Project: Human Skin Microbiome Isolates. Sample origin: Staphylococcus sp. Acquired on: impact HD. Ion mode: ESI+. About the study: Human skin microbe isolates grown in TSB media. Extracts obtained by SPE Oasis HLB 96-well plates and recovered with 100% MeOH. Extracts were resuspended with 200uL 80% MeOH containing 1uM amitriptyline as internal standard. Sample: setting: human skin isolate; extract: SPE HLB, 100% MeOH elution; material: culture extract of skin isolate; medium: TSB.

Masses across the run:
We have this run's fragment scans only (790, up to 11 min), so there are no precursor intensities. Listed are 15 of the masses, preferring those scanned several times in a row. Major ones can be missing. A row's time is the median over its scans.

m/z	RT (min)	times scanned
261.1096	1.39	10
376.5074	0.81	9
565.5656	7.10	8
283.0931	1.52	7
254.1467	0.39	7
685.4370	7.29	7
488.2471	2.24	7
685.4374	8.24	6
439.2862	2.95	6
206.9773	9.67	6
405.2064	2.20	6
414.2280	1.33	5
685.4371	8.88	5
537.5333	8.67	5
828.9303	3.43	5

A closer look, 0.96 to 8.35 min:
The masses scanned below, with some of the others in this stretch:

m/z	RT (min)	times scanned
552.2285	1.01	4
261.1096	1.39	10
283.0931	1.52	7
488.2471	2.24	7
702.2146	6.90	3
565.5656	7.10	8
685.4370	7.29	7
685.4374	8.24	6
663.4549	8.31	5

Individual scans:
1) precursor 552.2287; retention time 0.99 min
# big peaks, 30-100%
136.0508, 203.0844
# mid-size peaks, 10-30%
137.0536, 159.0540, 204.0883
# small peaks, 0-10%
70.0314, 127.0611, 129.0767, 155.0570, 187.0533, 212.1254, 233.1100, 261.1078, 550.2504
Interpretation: Formula only (level 4): C26H27F2N9O3, [M+H]+.
Fragment ions:
  203.0844 C6H9F2N6+
  127.0611 C4H7N4O+

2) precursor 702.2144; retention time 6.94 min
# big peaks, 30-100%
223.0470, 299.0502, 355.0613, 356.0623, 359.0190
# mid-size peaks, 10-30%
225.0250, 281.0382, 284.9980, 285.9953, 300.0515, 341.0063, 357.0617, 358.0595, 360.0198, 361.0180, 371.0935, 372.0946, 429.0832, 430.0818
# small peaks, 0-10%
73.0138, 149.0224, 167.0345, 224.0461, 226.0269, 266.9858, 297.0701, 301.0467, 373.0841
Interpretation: Formula C30H34F3N3O13 ([M+H]+), rings plus double bonds: 14. No structure assigned.
Fragment ions:
  266.9858 C7H2F3N2O6+
  223.0470 C11H6F3N2+
  149.0224 C8H5O3+

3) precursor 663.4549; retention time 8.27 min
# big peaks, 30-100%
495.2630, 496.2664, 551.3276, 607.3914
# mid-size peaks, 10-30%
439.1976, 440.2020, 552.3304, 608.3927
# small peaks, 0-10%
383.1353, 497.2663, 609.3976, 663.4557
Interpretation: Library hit: Tris(2,4-di-tert-butylphenyl)phosphate; C42H63O4P; [M+H]+; CC(C)(C)c1ccc(OP(=O)(Oc2ccc(C(C)(C)C)cc2C(C)(C)C)Oc2ccc(C(C)(C)C)cc2C(C)(C)C)c(C(C)(C)C)c1. Compound class: Organic acids and derivatives > Organic phosphoric acids and derivatives.
Fragment ions:
  663.4557 precursor
  607.3914 C38H56O4P+ (loss of C4H8)
  551.3276 C34H48O4P+

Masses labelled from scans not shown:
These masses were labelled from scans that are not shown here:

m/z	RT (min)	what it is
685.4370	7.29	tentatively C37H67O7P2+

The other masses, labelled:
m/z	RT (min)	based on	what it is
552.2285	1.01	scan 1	probably C26H27F2N9O3 [M+H]+
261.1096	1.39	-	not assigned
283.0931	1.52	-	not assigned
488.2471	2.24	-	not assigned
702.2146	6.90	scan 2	probably C30H34F3N3O13 [M+H]+
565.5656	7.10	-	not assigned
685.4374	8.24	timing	probably [M+Na]+ of the molecule that gives 663.4549 (putatively Tris(2,4-di-tert-butylphenyl)phosphate), usually a lab contaminant
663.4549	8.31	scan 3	putatively Tris(2,4-di-tert-butylphenyl)phosphate, C42H63O4P [M+H]+, usually a lab contaminant

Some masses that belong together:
- At 8.31 min, 2 masses probably come from one molecule, putatively Tris(2,4-di-tert-butylphenyl)phosphate (C42H63O4P), usually a lab contaminant: 663.4549 [M+H]+ and 685.4374 [M+Na]+.